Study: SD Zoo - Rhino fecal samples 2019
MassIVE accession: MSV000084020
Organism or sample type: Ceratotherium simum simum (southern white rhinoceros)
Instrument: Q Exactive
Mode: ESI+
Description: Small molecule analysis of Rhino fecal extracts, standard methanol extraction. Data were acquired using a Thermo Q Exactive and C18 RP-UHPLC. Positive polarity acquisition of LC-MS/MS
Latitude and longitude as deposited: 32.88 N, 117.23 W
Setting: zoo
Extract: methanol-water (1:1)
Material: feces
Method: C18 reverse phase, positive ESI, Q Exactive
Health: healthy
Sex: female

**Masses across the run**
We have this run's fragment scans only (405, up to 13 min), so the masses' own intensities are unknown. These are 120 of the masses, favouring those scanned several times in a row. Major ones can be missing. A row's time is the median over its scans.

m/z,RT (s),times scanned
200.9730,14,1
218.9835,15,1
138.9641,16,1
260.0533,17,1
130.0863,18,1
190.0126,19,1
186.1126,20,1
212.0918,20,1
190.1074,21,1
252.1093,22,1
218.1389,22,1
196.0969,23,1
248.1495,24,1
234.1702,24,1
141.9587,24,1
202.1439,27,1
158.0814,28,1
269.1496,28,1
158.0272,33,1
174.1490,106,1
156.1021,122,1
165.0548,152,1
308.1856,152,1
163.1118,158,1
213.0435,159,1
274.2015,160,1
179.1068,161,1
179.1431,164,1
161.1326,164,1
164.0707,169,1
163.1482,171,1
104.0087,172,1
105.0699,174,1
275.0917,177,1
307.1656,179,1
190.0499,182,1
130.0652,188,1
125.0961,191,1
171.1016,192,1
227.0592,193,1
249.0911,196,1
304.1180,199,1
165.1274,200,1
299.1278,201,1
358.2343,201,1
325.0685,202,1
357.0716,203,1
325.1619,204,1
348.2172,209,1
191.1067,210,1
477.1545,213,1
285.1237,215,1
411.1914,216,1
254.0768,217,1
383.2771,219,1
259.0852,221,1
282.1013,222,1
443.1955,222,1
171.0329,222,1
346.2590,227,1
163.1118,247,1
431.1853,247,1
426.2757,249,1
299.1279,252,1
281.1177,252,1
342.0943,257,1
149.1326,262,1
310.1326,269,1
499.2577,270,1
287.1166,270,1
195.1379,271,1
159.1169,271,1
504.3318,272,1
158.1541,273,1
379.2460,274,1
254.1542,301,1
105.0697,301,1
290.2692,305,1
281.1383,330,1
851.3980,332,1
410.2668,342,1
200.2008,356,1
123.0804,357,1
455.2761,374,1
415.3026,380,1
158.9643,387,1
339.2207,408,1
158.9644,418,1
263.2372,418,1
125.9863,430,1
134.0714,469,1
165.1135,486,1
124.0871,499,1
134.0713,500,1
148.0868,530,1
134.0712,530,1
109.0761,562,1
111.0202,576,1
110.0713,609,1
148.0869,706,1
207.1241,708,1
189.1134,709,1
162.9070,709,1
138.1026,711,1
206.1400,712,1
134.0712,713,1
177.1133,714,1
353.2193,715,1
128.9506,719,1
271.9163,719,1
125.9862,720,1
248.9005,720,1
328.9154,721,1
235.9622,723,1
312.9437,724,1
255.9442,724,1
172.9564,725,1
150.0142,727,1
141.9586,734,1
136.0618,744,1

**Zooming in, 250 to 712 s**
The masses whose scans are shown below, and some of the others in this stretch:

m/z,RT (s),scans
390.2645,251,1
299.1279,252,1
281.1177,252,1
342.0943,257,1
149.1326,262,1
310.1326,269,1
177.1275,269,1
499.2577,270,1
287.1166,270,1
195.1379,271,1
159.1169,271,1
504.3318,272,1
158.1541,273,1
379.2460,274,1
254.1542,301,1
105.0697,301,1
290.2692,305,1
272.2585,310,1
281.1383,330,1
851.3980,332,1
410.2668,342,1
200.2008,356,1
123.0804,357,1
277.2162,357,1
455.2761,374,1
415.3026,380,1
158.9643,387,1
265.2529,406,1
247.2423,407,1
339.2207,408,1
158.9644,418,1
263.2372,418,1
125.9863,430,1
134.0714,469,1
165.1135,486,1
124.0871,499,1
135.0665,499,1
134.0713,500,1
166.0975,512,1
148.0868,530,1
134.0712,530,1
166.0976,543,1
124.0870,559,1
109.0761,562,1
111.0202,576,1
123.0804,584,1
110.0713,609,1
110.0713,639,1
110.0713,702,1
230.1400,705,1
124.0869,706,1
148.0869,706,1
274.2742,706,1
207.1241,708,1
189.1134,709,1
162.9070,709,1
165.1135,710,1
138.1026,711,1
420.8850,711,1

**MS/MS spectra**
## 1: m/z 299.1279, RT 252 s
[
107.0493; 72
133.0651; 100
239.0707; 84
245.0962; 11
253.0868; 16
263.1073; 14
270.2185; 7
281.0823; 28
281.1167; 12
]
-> [M+H]+ of C18H18O4, probably Enterolactone, O=C1OCC(Cc2cccc(O)c2)C1Cc1cccc(O)c1. (p = 0.84). Likely class: Furanoid lignans.
Possible structures for C18H18O4 [M+H]+ (probability): Enterolactone, O=C1OCC(Cc2cccc(O)c2)C1Cc1cccc(O)c1 0.84 | other 0.16
Fragment ions: 281.1167 C18H17O3+ | 263.1073 C18H15O2+ | 253.0868 C16H13O3+ | 245.0962 C18H13O+ | 239.0707 C15H11O3+ | 133.0651 C9H9O+ | 107.0493 C7H7O+

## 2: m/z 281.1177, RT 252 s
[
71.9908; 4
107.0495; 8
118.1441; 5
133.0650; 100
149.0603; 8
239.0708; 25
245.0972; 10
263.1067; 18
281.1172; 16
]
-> Appears at about the same time as scan 1, and the two masses fit one molecule, C18H18O4, as [M+H]+ there and [M+H-H2O]+ here. The ion is then C18H17O3+.
Fragment ions: 281.1172 C18H17O3+ (precursor) | 263.1067 C18H15O2+ | 245.0972 C18H13O+ | 239.0708 C15H11O3+ | 149.0603 C9H9O2+ | 133.0650 C9H9O+ | 107.0495 C7H7O+

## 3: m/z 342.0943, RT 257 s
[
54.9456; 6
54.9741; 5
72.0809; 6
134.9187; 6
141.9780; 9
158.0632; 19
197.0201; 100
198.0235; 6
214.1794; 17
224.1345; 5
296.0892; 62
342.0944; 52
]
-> Likely formula C14H19N3O3S2 ([M+H]+, ion C14H20N3O3S2+). (p = 0.96). Likely class: Carboxylic acids and derivatives.
Possible structures for C14H19N3O3S2 [M+H]+ (probability): CCc1nc(C2=NC(C(=O)NC(C(=O)O)C(C)C)CS2)cs1 (in silico) 0.11 | other 0.89
Fragment ions: 342.0944 C14H20N3O3S2+ (precursor) | 296.0892 C13H18N3OS2+ | 197.0201 C8H9N2S2+ | 158.0632 C7H12NOS+ | 141.9780 C5H4NS2+ | 72.0809 C4H10N+

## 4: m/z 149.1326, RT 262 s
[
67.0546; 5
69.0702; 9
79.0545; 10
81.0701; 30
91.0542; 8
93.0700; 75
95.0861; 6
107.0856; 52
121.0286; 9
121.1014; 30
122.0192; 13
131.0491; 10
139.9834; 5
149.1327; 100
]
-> Ion formula C11H17+; adduct and structure open. (p = 1.00).
Fragment ions: 149.1327 C11H17+ (precursor) | 121.1014 C9H13+ | 107.0856 C8H11+ | 95.0861 C7H11+ | 93.0700 C7H9+ | 91.0542 C7H7+ | 81.0701 C6H9+ | 79.0545 C6H7+ | 69.0702 C5H9+ | 67.0546 C5H7+

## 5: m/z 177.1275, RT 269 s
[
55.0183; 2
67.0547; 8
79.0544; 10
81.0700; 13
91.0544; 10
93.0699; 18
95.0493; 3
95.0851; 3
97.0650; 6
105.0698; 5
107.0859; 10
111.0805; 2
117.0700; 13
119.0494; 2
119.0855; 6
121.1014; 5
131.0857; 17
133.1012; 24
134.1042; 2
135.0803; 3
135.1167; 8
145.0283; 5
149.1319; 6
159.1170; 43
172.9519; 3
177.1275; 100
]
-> Ion formula C12H17O+; adduct and structure open. (p = 1.00).
Fragment ions: 177.1275 C12H17O+ (precursor) | 159.1170 C12H15+ | 149.1319 C11H17+ | 135.1167 C10H15+ | 135.0803 C9H11O+ | 133.1012 C10H13+ | 131.0857 C10H11+ | 121.1014 C9H13+ | 119.0855 C9H11+ | 119.0494 C8H7O+ | 117.0700 C9H9+ | 111.0805 C7H11O+ | 107.0859 C8H11+ | 105.0698 C8H9+ | 97.0650 C6H9O+ | 95.0851 C7H11+ | 95.0493 C6H7O+ | 93.0699 C7H9+ | 91.0544 C7H7+ | 81.0700 C6H9+ | 79.0544 C6H7+ | 67.0547 C5H7+ | 55.0183 C3H3O+

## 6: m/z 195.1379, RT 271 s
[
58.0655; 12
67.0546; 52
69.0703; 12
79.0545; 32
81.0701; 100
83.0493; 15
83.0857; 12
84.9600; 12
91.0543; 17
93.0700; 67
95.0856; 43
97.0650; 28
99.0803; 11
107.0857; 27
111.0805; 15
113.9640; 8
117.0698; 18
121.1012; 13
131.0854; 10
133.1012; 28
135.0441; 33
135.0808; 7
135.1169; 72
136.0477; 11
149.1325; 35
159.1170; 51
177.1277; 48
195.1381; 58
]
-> Ion formula C12H19O2+; adduct and structure open. (p = 1.00).
Fragment ions: 195.1381 C12H19O2+ (precursor) | 177.1277 C12H17O+ | 159.1170 C12H15+ | 149.1325 C11H17+ | 135.1169 C10H15+ | 135.0808 C9H11O+ | 133.1012 C10H13+ | 131.0854 C10H11+ | 121.1012 C9H13+ | 117.0698 C9H9+ | 111.0805 C7H11O+ | 107.0857 C8H11+ | 99.0803 C6H11O+ | 97.0650 C6H9O+ | 95.0856 C7H11+ | 93.0700 C7H9+ | 91.0543 C7H7+ | 83.0857 C6H11+ | 83.0493 C5H7O+ | 81.0701 C6H9+ | 79.0545 C6H7+ | 69.0703 C5H9+ | 67.0546 C5H7+

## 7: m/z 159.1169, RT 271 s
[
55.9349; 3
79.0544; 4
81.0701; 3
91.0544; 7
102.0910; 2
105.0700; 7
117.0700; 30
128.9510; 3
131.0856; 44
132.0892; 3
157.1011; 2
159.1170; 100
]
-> Ion formula C12H15+; adduct and structure open. (p = 1.00).
Fragment ions: 159.1170 C12H15+ (precursor) | 131.0856 C10H11+ | 117.0700 C9H9+ | 105.0700 C8H9+ | 91.0544 C7H7+ | 81.0701 C6H9+ | 79.0544 C6H7+

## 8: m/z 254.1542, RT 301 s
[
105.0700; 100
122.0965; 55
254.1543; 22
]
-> Likely formula C17H19NO ([M+H]+, ion C17H20NO+). (p = 1.00). Likely class: Fatty Acyls.
Fragment ions: 254.1543 C17H20NO+ (precursor) | 122.0965 C8H12N+ | 105.0700 C8H9+

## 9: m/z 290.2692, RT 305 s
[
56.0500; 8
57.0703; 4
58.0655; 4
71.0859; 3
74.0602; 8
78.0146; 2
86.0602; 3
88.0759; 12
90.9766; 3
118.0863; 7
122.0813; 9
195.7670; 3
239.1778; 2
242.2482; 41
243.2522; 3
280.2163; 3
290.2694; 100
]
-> Ion formula C16H36NO3+; adduct and structure open. (p = 0.99). Likely class: Organonitrogen compounds.
Fragment ions: 290.2694 C16H36NO3+ (precursor) | 242.2482 C15H32NO+ | 122.0813 C4H12NO3+ | 118.0863 C5H12NO2+ | 88.0759 C4H10NO+ | 86.0602 C4H8NO+ | 74.0602 C3H8NO+ | 71.0859 C5H11+ | 58.0655 C3H8N+ | 57.0703 C4H9+ | 56.0500 C3H6N+

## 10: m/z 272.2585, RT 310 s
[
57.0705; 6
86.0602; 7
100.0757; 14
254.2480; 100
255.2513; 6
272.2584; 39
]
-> Likely formula C16H33NO2 ([M+H]+, ion C16H34NO2+). (p = 0.80).
Possible structures for C16H33NO2 [M+H]+ (probability): CCCCCCCCCCCCN1CCOC(O)C1 (in silico) 0.11 | other 0.89
Fragment ions: 272.2584 C16H34NO2+ (precursor) | 254.2480 C16H32NO+ | 100.0757 C5H10NO+ | 86.0602 C4H8NO+ | 57.0705 C4H9+

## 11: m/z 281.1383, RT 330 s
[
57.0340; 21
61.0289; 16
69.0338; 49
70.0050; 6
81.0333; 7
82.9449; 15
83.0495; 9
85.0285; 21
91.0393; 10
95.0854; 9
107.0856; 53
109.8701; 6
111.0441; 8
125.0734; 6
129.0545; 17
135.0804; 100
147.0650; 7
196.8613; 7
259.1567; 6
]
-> Ion formula C15H21O5+; adduct and structure open. (p = 1.00).
Possible structures for C15H22O6 [M+H-H2O]+ (probability): Cc1ccc(C2OC(CO)C(O)C(C(O)CO)O2)cc1C 0.27 | Cc1ccc(C2OCC(O)C(C(O)C(O)CO)O2)cc1C 0.09 | Cc1ccc(C2OCC(O)C(C(O)C(O)CO)O2)c(C)c1 0.07 | other 0.57
Fragment ions: 147.0650 C6H11O4+ | 135.0804 C9H11O+ | 129.0545 C6H9O3+ | 111.0441 C6H7O2+ | 107.0856 C8H11+ | 95.0854 C7H11+ | 91.0393 C3H7O3+ | 85.0285 C4H5O2+ | 83.0495 C5H7O+ | 81.0333 C5H5O+ | 69.0338 C4H5O+ | 61.0289 C2H5O2+ | 57.0340 C3H5O+

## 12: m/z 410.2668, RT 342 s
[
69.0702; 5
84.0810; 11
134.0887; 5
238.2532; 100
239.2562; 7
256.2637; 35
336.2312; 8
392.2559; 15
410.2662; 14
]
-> Lipid LPE O-14:1 (C19H40NO6P, [M+H]+); chains and positions are not fixed. (p = 0.93).
Fragment ions: 410.2662 C19H41NO6P+ (precursor) | 392.2559 C19H39NO5P+ | 336.2312 C16H35NO4P+ | 256.2637 C16H34NO+ | 238.2532 C16H32N+ | 84.0810 C5H10N+ | 69.0702 C5H9+

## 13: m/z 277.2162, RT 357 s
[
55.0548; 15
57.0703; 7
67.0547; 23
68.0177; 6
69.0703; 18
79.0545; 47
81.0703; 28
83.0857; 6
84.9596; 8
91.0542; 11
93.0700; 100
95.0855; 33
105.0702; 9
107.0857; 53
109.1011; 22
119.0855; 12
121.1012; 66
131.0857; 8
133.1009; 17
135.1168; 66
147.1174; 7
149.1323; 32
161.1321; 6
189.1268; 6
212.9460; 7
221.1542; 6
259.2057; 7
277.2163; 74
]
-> Ion formula C18H29O2+; adduct and structure open. (p = 1.00). Likely class: Fatty Acyls.
Fragment ions: 277.2163 C18H29O2+ (precursor) | 259.2057 C18H27O+ | 221.1542 C14H21O2+ | 189.1268 C13H17O+ | 161.1321 C12H17+ | 149.1323 C11H17+ | 147.1174 C11H15+ | 135.1168 C10H15+ | 133.1009 C10H13+ | 131.0857 C10H11+ | 121.1012 C9H13+ | 119.0855 C9H11+ | 109.1011 C8H13+ | 107.0857 C8H11+ | 105.0702 C8H9+ | 95.0855 C7H11+ | 93.0700 C7H9+ | 91.0542 C7H7+ | 83.0857 C6H11+ | 81.0703 C6H9+ | 79.0545 C6H7+ | 69.0703 C5H9+ | 67.0547 C5H7+ | 57.0703 C4H9+ | 55.0548 C4H7+

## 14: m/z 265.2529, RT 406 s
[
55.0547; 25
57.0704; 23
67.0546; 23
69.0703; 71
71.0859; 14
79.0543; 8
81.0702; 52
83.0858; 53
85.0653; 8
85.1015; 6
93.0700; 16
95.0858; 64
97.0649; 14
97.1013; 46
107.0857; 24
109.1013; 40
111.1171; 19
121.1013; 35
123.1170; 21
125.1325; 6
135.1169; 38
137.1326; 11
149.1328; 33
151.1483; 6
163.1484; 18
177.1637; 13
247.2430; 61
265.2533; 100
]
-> C18H34O2, seen as [M+H-H2O]+: FA 18:1. (fatty acid).
Fragment ions: 265.2533 C18H33O+ (precursor) | 247.2430 C18H31+ | 177.1637 C13H21+ | 163.1484 C12H19+ | 151.1483 C11H19+ | 149.1328 C11H17+ | 137.1326 C10H17+ | 135.1169 C10H15+ | 125.1325 C9H17+ | 123.1170 C9H15+ | 121.1013 C9H13+ | 111.1171 C8H15+ | 109.1013 C8H13+ | 107.0857 C8H11+ | 97.1013 C7H13+ | 97.0649 C6H9O+ | 95.0858 C7H11+ | 93.0700 C7H9+ | 85.1015 C6H13+ | 85.0653 C5H9O+ | 83.0858 C6H11+ | 81.0702 C6H9+ | 79.0543 C6H7+ | 71.0859 C5H11+ | 69.0703 C5H9+ | 67.0546 C5H7+ | 57.0704 C4H9+ | 55.0547 C4H7+

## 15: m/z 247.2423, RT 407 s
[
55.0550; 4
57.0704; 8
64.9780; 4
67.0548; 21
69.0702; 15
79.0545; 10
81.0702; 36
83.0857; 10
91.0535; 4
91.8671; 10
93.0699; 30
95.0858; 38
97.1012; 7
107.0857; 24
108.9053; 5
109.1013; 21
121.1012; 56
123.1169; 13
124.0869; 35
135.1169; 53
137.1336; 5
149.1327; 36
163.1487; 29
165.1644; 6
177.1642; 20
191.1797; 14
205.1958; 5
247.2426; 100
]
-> Comes out with scan 14, and together they fit one molecule, C18H34O2, as [M+H-H2O]+ there and [M+H-2H2O]+ here. The ion is then C18H31+.
Fragment ions: 247.2426 C18H31+ (precursor) | 205.1958 C15H25+ | 191.1797 C14H23+ | 177.1642 C13H21+ | 165.1644 C12H21+ | 163.1487 C12H19+ | 149.1327 C11H17+ | 137.1336 C10H17+ | 135.1169 C10H15+ | 123.1169 C9H15+ | 121.1012 C9H13+ | 109.1013 C8H13+ | 107.0857 C8H11+ | 97.1012 C7H13+ | 95.0858 C7H11+ | 93.0699 C7H9+ | 91.0535 C7H7+ | 83.0857 C6H11+ | 81.0702 C6H9+ | 79.0545 C6H7+ | 69.0702 C5H9+ | 67.0548 C5H7+ | 57.0704 C4H9+ | 55.0550 C4H7+

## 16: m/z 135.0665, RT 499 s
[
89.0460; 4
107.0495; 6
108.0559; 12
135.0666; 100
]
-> Likely formula C6H6N4 ([M+H]+, ion C6H7N4+). (p = 0.90).
Possible structures for C6H6N4 [M+H]+ (probability): 2-(1H-imidazol-2-yl)-1H-imidazole, c1c[nH]c(-c2ncc[nH]2)n1 0.24 | other 0.76
Fragment ions: 135.0666 C6H7N4+ (precursor) | 108.0559 C5H6N3+

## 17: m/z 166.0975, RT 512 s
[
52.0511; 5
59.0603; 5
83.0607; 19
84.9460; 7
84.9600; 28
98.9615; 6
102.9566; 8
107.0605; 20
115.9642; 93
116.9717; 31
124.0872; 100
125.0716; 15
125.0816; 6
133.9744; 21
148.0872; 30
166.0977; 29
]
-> Likely formula C8H11N3O ([M+H]+, ion C8H12N3O+). (p = 0.93).
Fragment ions: 166.0977 C8H12N3O+ (precursor) | 148.0872 C8H10N3+ | 125.0716 C6H9N2O+ | 124.0872 C6H10N3+ | 107.0605 C6H7N2+ | 83.0607 C4H7N2+ | 59.0603 C2H7N2+

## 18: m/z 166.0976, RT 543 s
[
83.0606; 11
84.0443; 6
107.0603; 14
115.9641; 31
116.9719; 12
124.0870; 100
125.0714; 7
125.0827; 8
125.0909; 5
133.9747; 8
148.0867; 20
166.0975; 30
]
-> Likely formula C8H11N3O ([M+H]+, ion C8H12N3O+). (p = 0.94).
Fragment ions: 166.0975 C8H12N3O+ (precursor) | 148.0867 C8H10N3+ | 125.0714 C6H9N2O+ | 124.0870 C6H10N3+ | 107.0603 C6H7N2+ | 84.0443 C4H6NO+ | 83.0606 C4H7N2+

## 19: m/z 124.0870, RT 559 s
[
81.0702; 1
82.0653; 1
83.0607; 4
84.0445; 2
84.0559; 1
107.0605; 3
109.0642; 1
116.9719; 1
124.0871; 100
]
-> Ion formula C6H10N3+; adduct and structure open. (p = 1.00). Likely class: Diazines.
Fragment ions: 124.0871 C6H10N3+ (precursor) | 107.0605 C6H7N2+ | 84.0559 C3H6N3+ | 83.0607 C4H7N2+ | 82.0653 C5H8N+

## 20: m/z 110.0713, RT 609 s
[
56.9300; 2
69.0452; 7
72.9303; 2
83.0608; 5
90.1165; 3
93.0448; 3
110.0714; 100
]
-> Ion formula C5H8N3+; adduct and structure open. (p = 1.00).
Fragment ions: 110.0714 C5H8N3+ (precursor) | 93.0448 C5H5N2+ | 83.0608 C4H7N2+ | 69.0452 C3H5N2+

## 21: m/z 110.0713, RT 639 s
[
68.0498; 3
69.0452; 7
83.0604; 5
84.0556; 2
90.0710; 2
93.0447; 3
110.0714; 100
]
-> Ion formula C5H8N3+; adduct and structure open. (p = 1.00).
Fragment ions: 110.0714 C5H8N3+ (precursor) | 93.0447 C5H5N2+ | 84.0556 C3H6N3+ | 83.0604 C4H7N2+ | 69.0452 C3H5N2+ | 68.0498 C4H6N+

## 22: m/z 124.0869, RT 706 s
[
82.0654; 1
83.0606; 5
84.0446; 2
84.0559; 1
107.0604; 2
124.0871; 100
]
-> Ion formula C6H10N3+; adduct and structure open. (p = 1.00). Likely class: Diazines.
Fragment ions: 124.0871 C6H10N3+ (precursor) | 107.0604 C6H7N2+ | 84.0559 C3H6N3+ | 83.0606 C4H7N2+ | 82.0654 C5H8N+

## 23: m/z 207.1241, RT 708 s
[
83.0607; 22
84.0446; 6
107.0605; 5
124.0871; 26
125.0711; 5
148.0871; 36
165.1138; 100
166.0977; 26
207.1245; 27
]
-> Ion formula C10H15N4O+; adduct and structure open. (p = 1.00).
Fragment ions: 207.1245 C10H15N4O+ (precursor) | 166.0977 C8H12N3O+ | 165.1138 C8H13N4+ | 148.0871 C8H10N3+ | 125.0711 C6H9N2O+ | 124.0871 C6H10N3+ | 107.0605 C6H7N2+ | 84.0446 C4H6NO+ | 83.0607 C4H7N2+

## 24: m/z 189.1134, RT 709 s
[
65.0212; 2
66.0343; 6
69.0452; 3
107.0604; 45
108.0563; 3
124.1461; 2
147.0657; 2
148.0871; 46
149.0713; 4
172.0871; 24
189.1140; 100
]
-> Ion formula C10H13N4+; adduct and structure open. (p = 0.99).
Fragment ions: 189.1140 C10H13N4+ (precursor) | 172.0871 C10H10N3+ | 148.0871 C8H10N3+ | 108.0563 C5H6N3+ | 107.0604 C6H7N2+ | 69.0452 C3H5N2+ | 66.0343 C4H4N+

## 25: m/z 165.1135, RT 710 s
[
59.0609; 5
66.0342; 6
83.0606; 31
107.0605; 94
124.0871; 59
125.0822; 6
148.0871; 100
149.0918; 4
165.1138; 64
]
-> Ion formula C8H13N4+; adduct and structure open. (p = 1.00).
Fragment ions: 165.1138 C8H13N4+ (precursor) | 148.0871 C8H10N3+ | 125.0822 C5H9N4+ | 124.0871 C6H10N3+ | 107.0605 C6H7N2+ | 83.0606 C4H7N2+ | 66.0342 C4H4N+ | 59.0609 C2H7N2+

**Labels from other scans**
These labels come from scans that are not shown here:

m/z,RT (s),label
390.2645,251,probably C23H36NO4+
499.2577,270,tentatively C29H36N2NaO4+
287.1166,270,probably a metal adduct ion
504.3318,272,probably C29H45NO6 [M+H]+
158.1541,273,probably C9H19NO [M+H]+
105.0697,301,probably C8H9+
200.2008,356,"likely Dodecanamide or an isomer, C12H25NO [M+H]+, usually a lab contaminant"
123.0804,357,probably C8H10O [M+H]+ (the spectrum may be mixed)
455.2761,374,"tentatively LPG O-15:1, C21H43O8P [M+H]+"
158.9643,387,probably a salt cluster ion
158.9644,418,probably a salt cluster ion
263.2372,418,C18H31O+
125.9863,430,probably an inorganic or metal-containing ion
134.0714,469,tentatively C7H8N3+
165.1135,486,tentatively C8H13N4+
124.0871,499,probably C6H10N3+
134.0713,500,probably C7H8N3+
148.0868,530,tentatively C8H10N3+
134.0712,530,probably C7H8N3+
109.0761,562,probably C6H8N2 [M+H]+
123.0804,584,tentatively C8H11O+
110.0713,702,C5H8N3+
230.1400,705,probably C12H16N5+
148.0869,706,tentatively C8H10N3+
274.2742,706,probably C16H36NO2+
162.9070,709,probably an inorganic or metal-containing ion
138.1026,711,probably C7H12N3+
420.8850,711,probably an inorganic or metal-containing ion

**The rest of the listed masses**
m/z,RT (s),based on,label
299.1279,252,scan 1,"likely Enterolactone, C18H18O4 [M+H]+"
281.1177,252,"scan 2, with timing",probably [M+H-H2O]+ of the molecule that gives 299.1279 (likely Enterolactone)
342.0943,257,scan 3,probably C14H19N3O3S2 [M+H]+
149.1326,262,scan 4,C11H17+
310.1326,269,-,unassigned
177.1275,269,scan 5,C12H17O+
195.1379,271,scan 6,C12H19O2+
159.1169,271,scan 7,C12H15+
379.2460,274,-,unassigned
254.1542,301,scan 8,probably C17H19NO [M+H]+
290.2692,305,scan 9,C16H36NO3+
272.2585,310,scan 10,probably C16H33NO2 [M+H]+
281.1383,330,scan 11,C15H21O5+
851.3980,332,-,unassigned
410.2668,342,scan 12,"LPE O-14:1, C19H40NO6P [M+H]+"
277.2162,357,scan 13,C18H29O2+
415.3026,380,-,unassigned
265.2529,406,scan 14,"putatively FA 18:1, C18H34O2 [M+H-H2O]+"
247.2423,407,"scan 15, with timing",probably [M+H-2H2O]+ of the molecule that gives 265.2529 (putatively FA 18:1)
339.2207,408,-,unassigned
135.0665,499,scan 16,probably C6H6N4 [M+H]+
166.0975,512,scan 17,probably C8H11N3O [M+H]+
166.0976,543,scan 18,probably C8H11N3O [M+H]+
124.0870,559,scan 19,C6H10N3+
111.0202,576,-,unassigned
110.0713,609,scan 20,C5H8N3+
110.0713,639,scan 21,C5H8N3+
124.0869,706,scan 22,C6H10N3+
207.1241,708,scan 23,C10H15N4O+
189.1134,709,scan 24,C10H13N4+
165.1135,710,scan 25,C8H13N4+

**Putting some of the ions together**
- At 252 s, 2 masses probably come from one molecule, likely Enterolactone (C18H18O4): 299.1279 [M+H]+ and 281.1177 [M+H-H2O]+.
- At 406 s, 2 masses probably come from one molecule, putatively FA 18:1 (C18H34O2): 265.2529 [M+H-H2O]+ and 247.2423 [M+H-2H2O]+.